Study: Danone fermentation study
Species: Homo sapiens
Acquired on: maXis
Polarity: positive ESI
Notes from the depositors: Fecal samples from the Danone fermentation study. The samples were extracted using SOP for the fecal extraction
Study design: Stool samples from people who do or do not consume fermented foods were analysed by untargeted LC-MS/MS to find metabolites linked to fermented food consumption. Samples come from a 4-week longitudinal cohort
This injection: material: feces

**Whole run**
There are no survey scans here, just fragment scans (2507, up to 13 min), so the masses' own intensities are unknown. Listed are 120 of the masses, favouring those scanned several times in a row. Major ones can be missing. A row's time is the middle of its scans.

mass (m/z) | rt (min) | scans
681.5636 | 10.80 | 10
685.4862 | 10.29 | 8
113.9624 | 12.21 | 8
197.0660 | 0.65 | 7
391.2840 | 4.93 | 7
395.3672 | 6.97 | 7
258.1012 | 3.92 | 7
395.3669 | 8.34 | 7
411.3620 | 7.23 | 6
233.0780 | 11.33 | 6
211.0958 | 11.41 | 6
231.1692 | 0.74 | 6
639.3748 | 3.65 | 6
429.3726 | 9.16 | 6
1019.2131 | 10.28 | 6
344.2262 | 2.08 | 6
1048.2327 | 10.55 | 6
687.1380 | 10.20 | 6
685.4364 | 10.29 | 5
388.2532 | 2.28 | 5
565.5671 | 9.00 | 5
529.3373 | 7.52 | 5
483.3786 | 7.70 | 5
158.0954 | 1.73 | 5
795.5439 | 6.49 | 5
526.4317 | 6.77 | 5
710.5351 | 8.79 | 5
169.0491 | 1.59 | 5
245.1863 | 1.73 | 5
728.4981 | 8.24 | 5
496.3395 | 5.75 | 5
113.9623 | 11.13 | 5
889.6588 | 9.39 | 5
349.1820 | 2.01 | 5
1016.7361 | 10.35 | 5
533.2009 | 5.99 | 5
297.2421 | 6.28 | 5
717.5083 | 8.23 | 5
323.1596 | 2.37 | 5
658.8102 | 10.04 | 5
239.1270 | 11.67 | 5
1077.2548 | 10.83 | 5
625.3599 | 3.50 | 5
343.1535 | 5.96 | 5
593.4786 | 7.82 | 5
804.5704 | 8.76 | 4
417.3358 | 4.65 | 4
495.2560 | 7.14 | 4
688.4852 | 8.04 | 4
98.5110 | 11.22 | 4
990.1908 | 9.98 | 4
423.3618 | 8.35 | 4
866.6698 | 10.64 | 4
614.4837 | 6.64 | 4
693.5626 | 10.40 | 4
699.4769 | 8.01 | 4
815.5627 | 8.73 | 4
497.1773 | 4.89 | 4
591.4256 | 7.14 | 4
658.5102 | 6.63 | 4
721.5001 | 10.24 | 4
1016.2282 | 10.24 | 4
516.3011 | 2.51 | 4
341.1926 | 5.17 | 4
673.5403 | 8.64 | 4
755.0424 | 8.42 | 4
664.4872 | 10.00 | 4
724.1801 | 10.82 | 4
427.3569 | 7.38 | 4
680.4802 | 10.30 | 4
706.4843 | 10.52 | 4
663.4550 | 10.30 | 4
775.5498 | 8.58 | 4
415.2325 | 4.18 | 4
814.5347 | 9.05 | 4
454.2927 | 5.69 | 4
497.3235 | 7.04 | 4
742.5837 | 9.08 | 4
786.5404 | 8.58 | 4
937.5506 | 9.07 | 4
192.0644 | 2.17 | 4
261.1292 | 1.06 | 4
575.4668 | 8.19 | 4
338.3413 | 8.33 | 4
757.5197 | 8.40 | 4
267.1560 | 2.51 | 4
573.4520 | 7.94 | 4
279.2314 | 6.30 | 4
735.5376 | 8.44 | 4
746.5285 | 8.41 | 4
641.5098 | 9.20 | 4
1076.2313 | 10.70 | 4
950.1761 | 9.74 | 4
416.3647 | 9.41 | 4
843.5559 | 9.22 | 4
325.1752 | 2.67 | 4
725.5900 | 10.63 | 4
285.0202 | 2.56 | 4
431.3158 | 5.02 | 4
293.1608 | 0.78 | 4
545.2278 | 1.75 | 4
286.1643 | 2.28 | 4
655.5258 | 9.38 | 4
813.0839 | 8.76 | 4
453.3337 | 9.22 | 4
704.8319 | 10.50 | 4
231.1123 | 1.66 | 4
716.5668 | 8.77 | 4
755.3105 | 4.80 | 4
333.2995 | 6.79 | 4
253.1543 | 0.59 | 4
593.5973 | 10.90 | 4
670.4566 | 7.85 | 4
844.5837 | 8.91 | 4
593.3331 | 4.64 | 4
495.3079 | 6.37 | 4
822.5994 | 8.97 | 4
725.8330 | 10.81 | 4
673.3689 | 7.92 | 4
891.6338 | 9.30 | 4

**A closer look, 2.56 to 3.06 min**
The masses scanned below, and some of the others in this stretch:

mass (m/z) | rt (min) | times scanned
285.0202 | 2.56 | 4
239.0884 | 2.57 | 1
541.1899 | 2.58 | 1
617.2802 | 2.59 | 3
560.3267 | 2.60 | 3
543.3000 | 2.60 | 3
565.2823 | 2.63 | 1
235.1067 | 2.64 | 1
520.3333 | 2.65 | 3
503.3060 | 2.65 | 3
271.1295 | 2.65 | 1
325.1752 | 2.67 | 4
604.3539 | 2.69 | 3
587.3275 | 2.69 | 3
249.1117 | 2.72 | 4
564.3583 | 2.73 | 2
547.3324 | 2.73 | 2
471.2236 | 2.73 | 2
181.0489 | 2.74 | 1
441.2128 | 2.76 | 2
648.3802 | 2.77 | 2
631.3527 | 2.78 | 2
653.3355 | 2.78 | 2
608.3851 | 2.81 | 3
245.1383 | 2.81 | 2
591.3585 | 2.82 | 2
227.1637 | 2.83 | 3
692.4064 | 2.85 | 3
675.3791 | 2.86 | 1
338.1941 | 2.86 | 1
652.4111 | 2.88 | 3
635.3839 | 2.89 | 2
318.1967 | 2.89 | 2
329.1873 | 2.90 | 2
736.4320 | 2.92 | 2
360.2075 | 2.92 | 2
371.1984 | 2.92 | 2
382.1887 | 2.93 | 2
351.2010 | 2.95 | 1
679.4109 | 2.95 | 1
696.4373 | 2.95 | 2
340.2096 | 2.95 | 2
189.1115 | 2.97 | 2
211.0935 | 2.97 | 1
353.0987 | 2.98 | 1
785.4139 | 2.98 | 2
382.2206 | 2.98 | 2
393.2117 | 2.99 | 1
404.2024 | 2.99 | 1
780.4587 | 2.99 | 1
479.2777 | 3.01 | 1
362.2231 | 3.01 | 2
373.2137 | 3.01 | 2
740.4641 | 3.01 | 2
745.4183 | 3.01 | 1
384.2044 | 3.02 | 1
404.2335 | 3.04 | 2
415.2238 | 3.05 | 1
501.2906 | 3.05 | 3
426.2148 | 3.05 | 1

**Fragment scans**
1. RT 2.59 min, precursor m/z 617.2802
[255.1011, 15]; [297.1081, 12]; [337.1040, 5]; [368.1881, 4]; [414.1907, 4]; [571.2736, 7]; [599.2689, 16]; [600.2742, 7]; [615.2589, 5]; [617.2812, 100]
Neutral losses: H2O to 599.2689, CH2O2 to 571.2736. Formula: undetermined. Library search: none.

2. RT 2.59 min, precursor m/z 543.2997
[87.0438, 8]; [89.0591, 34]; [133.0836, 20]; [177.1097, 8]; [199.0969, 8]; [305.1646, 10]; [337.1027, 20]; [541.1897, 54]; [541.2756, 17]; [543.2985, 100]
Ion formula probably C24H47O13+. A better scan would help confirm this.

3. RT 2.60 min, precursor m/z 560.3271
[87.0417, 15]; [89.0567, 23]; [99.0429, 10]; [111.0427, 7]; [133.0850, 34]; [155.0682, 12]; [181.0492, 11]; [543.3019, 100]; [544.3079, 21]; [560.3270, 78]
Ion formula probably C24H50NO13+. Another ion of the same compound would help confirm this.

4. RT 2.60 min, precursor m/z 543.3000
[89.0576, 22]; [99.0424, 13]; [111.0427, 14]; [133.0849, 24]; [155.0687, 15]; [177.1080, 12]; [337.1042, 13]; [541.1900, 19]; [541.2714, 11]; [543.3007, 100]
Ion formula probably C24H47O13+. A better scan would help confirm this.

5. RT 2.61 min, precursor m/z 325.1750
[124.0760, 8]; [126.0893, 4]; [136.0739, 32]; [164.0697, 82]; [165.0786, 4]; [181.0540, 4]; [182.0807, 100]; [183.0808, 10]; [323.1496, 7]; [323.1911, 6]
Ion formula probably C16H25N2O5+. A better scan would help confirm this.

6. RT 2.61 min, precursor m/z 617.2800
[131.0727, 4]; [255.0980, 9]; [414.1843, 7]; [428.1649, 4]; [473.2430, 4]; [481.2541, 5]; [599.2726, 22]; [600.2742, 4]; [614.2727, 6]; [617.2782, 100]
Formula candidates: C33H40F3N2O6+ 0.83. Top candidate: [M+H]+ of C33H39F3N2O6. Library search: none.

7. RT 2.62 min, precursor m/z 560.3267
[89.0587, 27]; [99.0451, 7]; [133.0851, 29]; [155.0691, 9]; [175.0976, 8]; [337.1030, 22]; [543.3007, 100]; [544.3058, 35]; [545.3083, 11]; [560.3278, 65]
Fragments: 543.3007 C24H47O13+, 155.0691 C8H11O3+, 133.0851 C6H13O3+, 89.0587 C4H9O2+. C24H50NO13+; most likely C24H46O13 as [M+NH4]+. No structure assigned.

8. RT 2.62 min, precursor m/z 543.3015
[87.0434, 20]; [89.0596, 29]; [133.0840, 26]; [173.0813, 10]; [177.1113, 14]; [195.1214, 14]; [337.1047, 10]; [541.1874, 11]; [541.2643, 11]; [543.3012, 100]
Comes out with scan 7, and together they fit one molecule, C24H46O13, as [M+NH4]+ there and [M+H]+ here. So this ion is probably C24H47O13+.

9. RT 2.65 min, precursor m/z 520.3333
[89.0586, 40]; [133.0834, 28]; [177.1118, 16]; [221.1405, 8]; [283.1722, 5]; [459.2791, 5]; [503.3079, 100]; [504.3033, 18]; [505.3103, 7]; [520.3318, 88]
The ion is C22H50NO12+. A better scan would help confirm this.

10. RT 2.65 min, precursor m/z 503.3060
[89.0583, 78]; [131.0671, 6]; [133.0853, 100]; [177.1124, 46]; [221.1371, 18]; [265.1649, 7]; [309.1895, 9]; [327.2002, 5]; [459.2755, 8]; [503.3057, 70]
Likely undecaethylene glycol, OCCOCCOCCOCCOCCOCCOCCOCCOCCOCCOCCO (C22H46O12, [M+H]+). Class: Organooxygen compounds. A better scan would help confirm this.
Possible structures for C22H46O12 [M+H]+ (probability):
undecaethylene glycol, OCCOCCOCCOCCOCCOCCOCCOCCOCCOCCOCCO: 0.78
something else: 0.22

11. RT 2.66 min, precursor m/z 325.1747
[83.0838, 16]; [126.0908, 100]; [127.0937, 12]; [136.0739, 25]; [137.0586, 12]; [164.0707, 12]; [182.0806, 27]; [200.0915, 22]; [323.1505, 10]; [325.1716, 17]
C16H25N2O5+; most likely C16H24N2O5 as [M+H]+. No structure assigned. A better scan would help confirm this.

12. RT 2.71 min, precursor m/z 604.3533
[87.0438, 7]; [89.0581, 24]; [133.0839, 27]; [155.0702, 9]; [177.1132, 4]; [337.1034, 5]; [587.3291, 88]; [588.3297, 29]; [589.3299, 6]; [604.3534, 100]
The ion is C26H54NO14+. A better scan would help confirm this.

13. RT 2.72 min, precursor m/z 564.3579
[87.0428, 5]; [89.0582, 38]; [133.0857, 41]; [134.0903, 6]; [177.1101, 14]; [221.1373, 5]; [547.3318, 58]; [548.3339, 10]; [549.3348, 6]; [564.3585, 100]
Likely dodecaethylene glycol, OCCOCCOCCOCCOCCOCCOCCOCCOCCOCCOCCOCCO (C24H50O13, [M+NH4]+). Class: Organooxygen compounds. A better scan would help confirm this.
Possible structures for C24H50O13 [M+NH4]+ (probability):
dodecaethylene glycol, OCCOCCOCCOCCOCCOCCOCCOCCOCCOCCOCCOCCO: 0.80
something else: 0.20

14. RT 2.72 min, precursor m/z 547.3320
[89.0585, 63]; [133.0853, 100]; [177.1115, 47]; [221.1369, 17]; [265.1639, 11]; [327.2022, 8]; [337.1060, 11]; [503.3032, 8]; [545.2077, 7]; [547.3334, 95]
Appears at about the same time as scan 13, and together they fit one molecule, C24H50O13, as [M+NH4]+ there and [M+H]+ here. Without that clue: Small ions: 133.0853 C6H13O3+, 89.0585 C4H9O2+. Formula: undetermined. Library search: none.

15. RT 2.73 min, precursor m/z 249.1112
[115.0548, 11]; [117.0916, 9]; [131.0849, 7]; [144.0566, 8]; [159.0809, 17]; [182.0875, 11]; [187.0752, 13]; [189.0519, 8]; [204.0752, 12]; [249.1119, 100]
The ion is C14H17O4+. A better scan would help confirm this.

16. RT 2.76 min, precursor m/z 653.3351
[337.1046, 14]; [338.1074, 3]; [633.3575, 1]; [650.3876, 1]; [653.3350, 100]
Ion formula probably C28H54NaO15+. Another ion of the same compound would help confirm this.

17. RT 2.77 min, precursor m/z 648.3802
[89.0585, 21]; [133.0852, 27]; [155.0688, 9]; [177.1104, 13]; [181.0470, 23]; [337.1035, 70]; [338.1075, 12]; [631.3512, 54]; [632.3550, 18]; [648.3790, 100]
Neutral losses: NH3 to 631.3512. Fragment formulas: 631.3512 C28H55O15+, 337.1035 C20H17O5+. C28H58NO15+; most likely C28H54O15 as [M+NH4]+. No structure assigned.
Possible structures for C28H54O15 [M+NH4]+ (probability):
O=C(O)CCCCC(=O)OCCOCCOCCOCCOCCOCCOCCOCCOCCOCCOCCO: 0.04
OCCOCCOCCOCCOCCOCCOC1COC2C(OCCOCCOCCOCCOCCO)COC12 (in silico): 0.03
O=C(CCCCC(=O)OCCOCCOCCOCCOCCOCCO)OCCOCCOCCOCCOCCO (in silico): 0.03
something else: 0.90

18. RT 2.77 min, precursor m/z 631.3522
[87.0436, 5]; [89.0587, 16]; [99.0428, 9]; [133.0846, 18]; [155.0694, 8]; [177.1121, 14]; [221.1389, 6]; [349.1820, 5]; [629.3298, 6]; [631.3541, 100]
Comes out with scan 17, and together they fit one molecule, C28H54O15, as [M+NH4]+ there and [M+H]+ here. So this ion is probably C28H55O15+.
Possible structures for C28H54O15 [M+H]+ (probability):
CC(=O)OCCOCCOCCOCCOCCOCCOCCOCCOCCOCCOCCOCCOC(C)=O: 0.14
COC(=O)CCOCCOCCOCCOCCOCCOCCOCCOCCOCCOCCOCCC(=O)OC: 0.04
something else: 0.82

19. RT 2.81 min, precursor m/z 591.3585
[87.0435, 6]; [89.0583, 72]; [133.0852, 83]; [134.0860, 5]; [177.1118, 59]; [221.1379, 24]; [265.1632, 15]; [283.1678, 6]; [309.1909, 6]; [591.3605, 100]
Small ions: 133.0852 C6H13O3+, 87.0435 C4H7O2+. Formula: undetermined. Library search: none.

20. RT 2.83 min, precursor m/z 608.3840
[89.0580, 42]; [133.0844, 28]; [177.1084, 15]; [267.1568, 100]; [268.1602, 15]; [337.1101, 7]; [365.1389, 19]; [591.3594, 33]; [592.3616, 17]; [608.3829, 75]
The ion is C26H58NO14+. A better scan would help confirm this.

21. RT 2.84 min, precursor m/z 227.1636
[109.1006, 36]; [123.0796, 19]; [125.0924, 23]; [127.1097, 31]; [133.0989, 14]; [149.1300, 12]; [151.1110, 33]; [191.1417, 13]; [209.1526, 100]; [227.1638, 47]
Neutral losses: H2O to 209.1526, 2 H2O to 191.1417. C13H23O3+; most likely C13H22O3 as [M+H]+. No structure assigned. A better scan would help confirm this.

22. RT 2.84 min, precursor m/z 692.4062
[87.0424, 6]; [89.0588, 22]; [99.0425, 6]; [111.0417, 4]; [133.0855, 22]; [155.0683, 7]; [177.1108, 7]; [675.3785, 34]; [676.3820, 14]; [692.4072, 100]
Neutral losses: NH3 to 675.3785. Small ions: 133.0855 C6H13O3+, 89.0588 C4H9O2+. Formula: undetermined. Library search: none.

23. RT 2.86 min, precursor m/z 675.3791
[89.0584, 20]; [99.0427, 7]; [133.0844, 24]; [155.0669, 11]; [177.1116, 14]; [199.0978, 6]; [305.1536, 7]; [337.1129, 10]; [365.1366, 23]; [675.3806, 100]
Small ions: 89.0584 C4H9O2+. Formula: undetermined. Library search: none.

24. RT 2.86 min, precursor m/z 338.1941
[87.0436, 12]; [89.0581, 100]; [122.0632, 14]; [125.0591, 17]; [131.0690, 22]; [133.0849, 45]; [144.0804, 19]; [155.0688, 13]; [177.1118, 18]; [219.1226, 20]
Small ions: 144.0804 C10H10N+, 125.0591 C7H9O2+, 87.0436 C4H7O2+. Formula: undetermined. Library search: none.

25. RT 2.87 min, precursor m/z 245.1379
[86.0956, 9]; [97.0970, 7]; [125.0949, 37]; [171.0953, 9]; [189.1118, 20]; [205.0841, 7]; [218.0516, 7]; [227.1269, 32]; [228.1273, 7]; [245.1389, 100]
Neutral losses: H2O to 227.1269. Small ions: 86.0956 C5H12N+. Formula: undetermined. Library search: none.

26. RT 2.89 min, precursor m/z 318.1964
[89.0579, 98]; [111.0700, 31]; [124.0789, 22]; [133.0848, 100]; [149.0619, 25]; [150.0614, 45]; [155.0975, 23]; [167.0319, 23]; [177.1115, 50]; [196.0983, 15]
Formula: undetermined. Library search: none.

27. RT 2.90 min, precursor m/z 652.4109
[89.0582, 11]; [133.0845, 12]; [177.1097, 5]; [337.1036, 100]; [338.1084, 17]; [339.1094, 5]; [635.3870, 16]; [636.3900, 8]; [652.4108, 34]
Ion formula probably C28H62NO15+.

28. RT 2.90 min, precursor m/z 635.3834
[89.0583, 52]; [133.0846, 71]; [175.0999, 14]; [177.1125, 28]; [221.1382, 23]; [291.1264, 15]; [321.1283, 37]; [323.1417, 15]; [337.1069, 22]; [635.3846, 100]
Ion formula probably C28H59O15+. A better scan would help confirm this.

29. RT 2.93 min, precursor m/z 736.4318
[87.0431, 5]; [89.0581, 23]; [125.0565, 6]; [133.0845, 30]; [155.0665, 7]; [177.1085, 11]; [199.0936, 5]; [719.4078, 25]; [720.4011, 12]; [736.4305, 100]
Small ions: 87.0431 C4H7O2+. Formula: undetermined. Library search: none.

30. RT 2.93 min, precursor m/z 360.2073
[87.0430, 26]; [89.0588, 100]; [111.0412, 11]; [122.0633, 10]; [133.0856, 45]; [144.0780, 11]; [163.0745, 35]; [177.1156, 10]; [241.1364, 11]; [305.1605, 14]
Small ions: 133.0856 C6H13O3+, 89.0588 C4H9O2+, 87.0430 C4H7O2+. Formula: undetermined. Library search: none.

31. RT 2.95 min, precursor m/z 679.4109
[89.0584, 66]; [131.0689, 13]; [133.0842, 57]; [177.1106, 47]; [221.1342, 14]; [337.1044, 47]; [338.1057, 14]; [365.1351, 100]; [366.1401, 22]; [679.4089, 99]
The ion is C30H63O16+.

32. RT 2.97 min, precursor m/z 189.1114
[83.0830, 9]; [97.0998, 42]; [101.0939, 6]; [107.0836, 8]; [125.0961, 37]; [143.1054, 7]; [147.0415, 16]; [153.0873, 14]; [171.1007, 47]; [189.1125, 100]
Neutral losses: H2O to 171.1007, CH2O2 to 143.1054. Tentatively Azelaic acid, O=C(O)CCCCCCCC(=O)O (C9H16O4, [M+H]+). Class: Fatty Acyls.
Possible structures for C9H16O4 [M+H]+ (probability):
Azelaic acid, O=C(O)CCCCCCCC(=O)O: 0.66
something else: 0.34

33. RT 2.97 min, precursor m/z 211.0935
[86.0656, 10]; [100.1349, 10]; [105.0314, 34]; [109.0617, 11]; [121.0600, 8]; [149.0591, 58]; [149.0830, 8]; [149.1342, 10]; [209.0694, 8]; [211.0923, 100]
Appears at about the same time as scan 32, and the two masses fit one molecule, C9H16O4, as [M+H]+ there and [M+Na]+ here. The ion is then C9H16NaO4+.

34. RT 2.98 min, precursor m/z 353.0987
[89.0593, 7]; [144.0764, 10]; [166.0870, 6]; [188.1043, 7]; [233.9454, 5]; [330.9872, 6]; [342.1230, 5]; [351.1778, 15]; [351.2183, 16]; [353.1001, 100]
Small ions: 89.0593 C4H9O2+. Formula: undetermined. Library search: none.

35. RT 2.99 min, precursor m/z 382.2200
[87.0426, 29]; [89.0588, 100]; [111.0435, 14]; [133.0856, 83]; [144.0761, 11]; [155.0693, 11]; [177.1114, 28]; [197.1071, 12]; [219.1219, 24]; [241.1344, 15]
Ion formula probably C20H32NO6+. A better scan would help confirm this.

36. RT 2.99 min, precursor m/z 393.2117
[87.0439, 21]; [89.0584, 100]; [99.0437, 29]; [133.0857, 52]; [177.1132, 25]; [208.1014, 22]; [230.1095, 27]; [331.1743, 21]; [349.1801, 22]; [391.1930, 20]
Small ions: 133.0857 C6H13O3+, 99.0437 C5H7O2+, 89.0584 C4H9O2+, 87.0439 C4H7O2+. Formula: undetermined. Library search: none.

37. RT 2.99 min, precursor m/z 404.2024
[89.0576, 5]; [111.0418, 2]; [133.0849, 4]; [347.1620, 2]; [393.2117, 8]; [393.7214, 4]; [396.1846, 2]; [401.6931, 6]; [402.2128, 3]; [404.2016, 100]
Ion formula probably C20H31NNaO6+. Another ion of the same compound would help confirm this.

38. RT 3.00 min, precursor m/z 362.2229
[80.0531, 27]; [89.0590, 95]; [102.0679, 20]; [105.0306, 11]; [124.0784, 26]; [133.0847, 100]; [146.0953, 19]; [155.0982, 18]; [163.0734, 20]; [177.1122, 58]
Small ions: 146.0953 C10H12N+, 89.0590 C4H9O2+. Formula: undetermined. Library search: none.

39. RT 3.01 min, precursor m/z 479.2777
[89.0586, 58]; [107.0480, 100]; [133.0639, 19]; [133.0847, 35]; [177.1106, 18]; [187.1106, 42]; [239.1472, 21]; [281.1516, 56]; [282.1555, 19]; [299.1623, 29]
Ion formula probably C30H39O5+. A better scan would help confirm this.

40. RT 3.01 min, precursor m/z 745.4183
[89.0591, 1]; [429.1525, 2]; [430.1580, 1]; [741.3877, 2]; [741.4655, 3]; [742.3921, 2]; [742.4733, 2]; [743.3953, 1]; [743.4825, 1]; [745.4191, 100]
Ion formula probably C32H66NaO17+. Another ion of the same compound would help confirm this.

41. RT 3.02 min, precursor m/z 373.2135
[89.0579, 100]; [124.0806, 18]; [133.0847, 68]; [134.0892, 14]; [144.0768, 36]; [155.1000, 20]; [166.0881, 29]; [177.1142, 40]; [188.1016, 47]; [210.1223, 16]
Probably not a sample metabolite as such: magnesium adduct ion, MgC11H33N4O8+.

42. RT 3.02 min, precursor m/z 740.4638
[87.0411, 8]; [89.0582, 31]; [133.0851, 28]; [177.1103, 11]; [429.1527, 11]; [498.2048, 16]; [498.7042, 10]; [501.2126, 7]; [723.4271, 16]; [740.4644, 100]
Ion formula probably C32H70NO17+.

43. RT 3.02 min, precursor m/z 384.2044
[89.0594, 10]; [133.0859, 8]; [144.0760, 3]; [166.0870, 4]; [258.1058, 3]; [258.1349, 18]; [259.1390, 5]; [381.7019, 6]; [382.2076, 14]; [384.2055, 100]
Small ions: 144.0760 C5H10N3O2+, 133.0859 C6H13O3+, 89.0594 C4H9O2+. Formula: undetermined. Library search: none.

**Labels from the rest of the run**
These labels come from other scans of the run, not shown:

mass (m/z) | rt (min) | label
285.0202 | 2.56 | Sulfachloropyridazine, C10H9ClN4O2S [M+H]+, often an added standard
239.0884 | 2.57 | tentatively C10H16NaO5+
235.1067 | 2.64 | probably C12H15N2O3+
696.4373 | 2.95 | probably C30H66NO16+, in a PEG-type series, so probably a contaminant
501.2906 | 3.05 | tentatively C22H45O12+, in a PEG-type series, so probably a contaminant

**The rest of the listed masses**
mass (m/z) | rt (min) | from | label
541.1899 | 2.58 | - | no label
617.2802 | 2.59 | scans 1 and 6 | no label
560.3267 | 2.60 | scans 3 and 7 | probably C24H46O13 [M+NH4]+, in a PEG-type series, so probably a contaminant
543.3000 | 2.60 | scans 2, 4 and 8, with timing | probably [M+H]+ of the molecule that gives 560.3267 (C24H46O13), in a PEG-type series, so probably a contaminant
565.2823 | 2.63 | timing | probably [M+Na]+ of the molecule that gives 560.3267 (C24H46O13), in a PEG-type series, so probably a contaminant
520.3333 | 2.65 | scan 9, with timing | probably [M+NH4]+ of the molecule that gives 503.3060 (likely undecaethylene glycol), usually a lab contaminant
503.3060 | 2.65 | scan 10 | likely undecaethylene glycol, C22H46O12 [M+H]+, usually a lab contaminant
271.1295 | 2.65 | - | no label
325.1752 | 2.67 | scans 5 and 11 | probably C16H24N2O5 [M+H]+
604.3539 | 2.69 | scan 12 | probably C26H54NO14+, in a PEG-type series, so probably a contaminant
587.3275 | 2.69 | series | probably a PEG-type polymer or detergent, one of a series 44.026 Da apart in neutral mass
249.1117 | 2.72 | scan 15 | probably C14H17O4+
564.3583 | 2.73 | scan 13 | likely dodecaethylene glycol, C24H50O13 [M+NH4]+, usually a lab contaminant
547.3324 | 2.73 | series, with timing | probably [M+H]+ of the molecule that gives 564.3583 (likely dodecaethylene glycol), usually a lab contaminant
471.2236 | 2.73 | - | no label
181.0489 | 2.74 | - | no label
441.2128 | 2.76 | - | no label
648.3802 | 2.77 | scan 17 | probably C28H54O15 [M+NH4]+, in a PEG-type series, so probably a contaminant
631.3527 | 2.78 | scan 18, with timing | probably [M+H]+ of the molecule that gives 648.3802 (C28H54O15), in a PEG-type series, so probably a contaminant
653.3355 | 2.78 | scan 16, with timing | probably [M+Na]+ of the molecule that gives 648.3802 (C28H54O15), in a PEG-type series, so probably a contaminant
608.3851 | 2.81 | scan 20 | probably C26H58NO14+, in a PEG-type series, so probably a contaminant
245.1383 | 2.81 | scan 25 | no label
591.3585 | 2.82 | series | probably a PEG-type polymer or detergent, one of a series 44.026 Da apart in neutral mass
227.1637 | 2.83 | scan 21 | probably C13H22O3 [M+H]+
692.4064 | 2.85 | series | probably a PEG-type polymer or detergent, one of a series 44.026 Da apart in neutral mass
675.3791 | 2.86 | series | probably a PEG-type polymer or detergent, one of a series 44.026 Da apart in neutral mass
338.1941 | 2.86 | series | probably a PEG-type polymer or detergent, one of a series 44.026 Da apart in neutral mass
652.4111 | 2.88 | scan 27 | tentatively C28H62NO15+, in a PEG-type series, so probably a contaminant
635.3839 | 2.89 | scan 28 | tentatively C28H59O15+, in a PEG-type series, so probably a contaminant
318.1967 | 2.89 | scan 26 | no label
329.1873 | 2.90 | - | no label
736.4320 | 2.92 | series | probably a PEG-type polymer or detergent, one of a series 44.026 Da apart in neutral mass
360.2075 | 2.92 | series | probably a PEG-type polymer or detergent, one of a series 44.026 Da apart in neutral mass
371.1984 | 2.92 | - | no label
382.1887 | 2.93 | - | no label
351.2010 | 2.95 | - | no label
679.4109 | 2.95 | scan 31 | probably C30H63O16+, in a PEG-type series, so probably a contaminant
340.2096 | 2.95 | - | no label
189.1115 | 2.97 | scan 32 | tentatively Azelaic acid, C9H16O4 [M+H]+
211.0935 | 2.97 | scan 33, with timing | probably [M+Na]+ of the molecule that gives 189.1115 (tentatively Azelaic acid)
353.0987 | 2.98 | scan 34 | no label
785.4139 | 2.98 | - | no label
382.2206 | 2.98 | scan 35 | tentatively C20H32NO6+, in a PEG-type series, so probably a contaminant
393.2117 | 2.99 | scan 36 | no label
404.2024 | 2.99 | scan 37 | tentatively C20H31NNaO6+
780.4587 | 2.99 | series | probably a PEG-type polymer or detergent, one of a series 44.026 Da apart in neutral mass
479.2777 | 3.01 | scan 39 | tentatively C30H39O5+, in a PEG-type series, so probably a contaminant
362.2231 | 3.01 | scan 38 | no label
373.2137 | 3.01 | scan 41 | probably a magnesium adduct ion
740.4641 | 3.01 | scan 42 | tentatively C32H70NO17+, in a PEG-type series, so probably a contaminant
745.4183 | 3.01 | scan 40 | tentatively C32H66NaO17+
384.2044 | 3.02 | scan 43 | no label
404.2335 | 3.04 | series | probably a PEG-type polymer or detergent, one of a series 44.026 Da apart in neutral mass
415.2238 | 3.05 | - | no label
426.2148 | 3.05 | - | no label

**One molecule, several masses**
- At 2.60 min, 3 masses probably come from one molecule, C24H46O13, in a PEG-type series, so probably a contaminant: 560.3267 [M+NH4]+, 543.3000 [M+H]+ and 565.2823 [M+Na]+.
- At 2.65 min, 2 masses probably come from one molecule, likely undecaethylene glycol (C22H46O12), usually a lab contaminant: 503.3060 [M+H]+ and 520.3333 [M+NH4]+.
- At 2.73 min, 2 masses probably come from one molecule, likely dodecaethylene glycol (C24H50O13), usually a lab contaminant: 564.3583 [M+NH4]+ and 547.3324 [M+H]+.
- At 2.77 min, 3 masses probably come from one molecule, C28H54O15, in a PEG-type series, so probably a contaminant: 648.3802 [M+NH4]+, 631.3527 [M+H]+ and 653.3355 [M+Na]+.
- At 2.97 min, 2 masses probably come from one molecule, tentatively Azelaic acid (C9H16O4): 189.1115 [M+H]+ and 211.0935 [M+Na]+.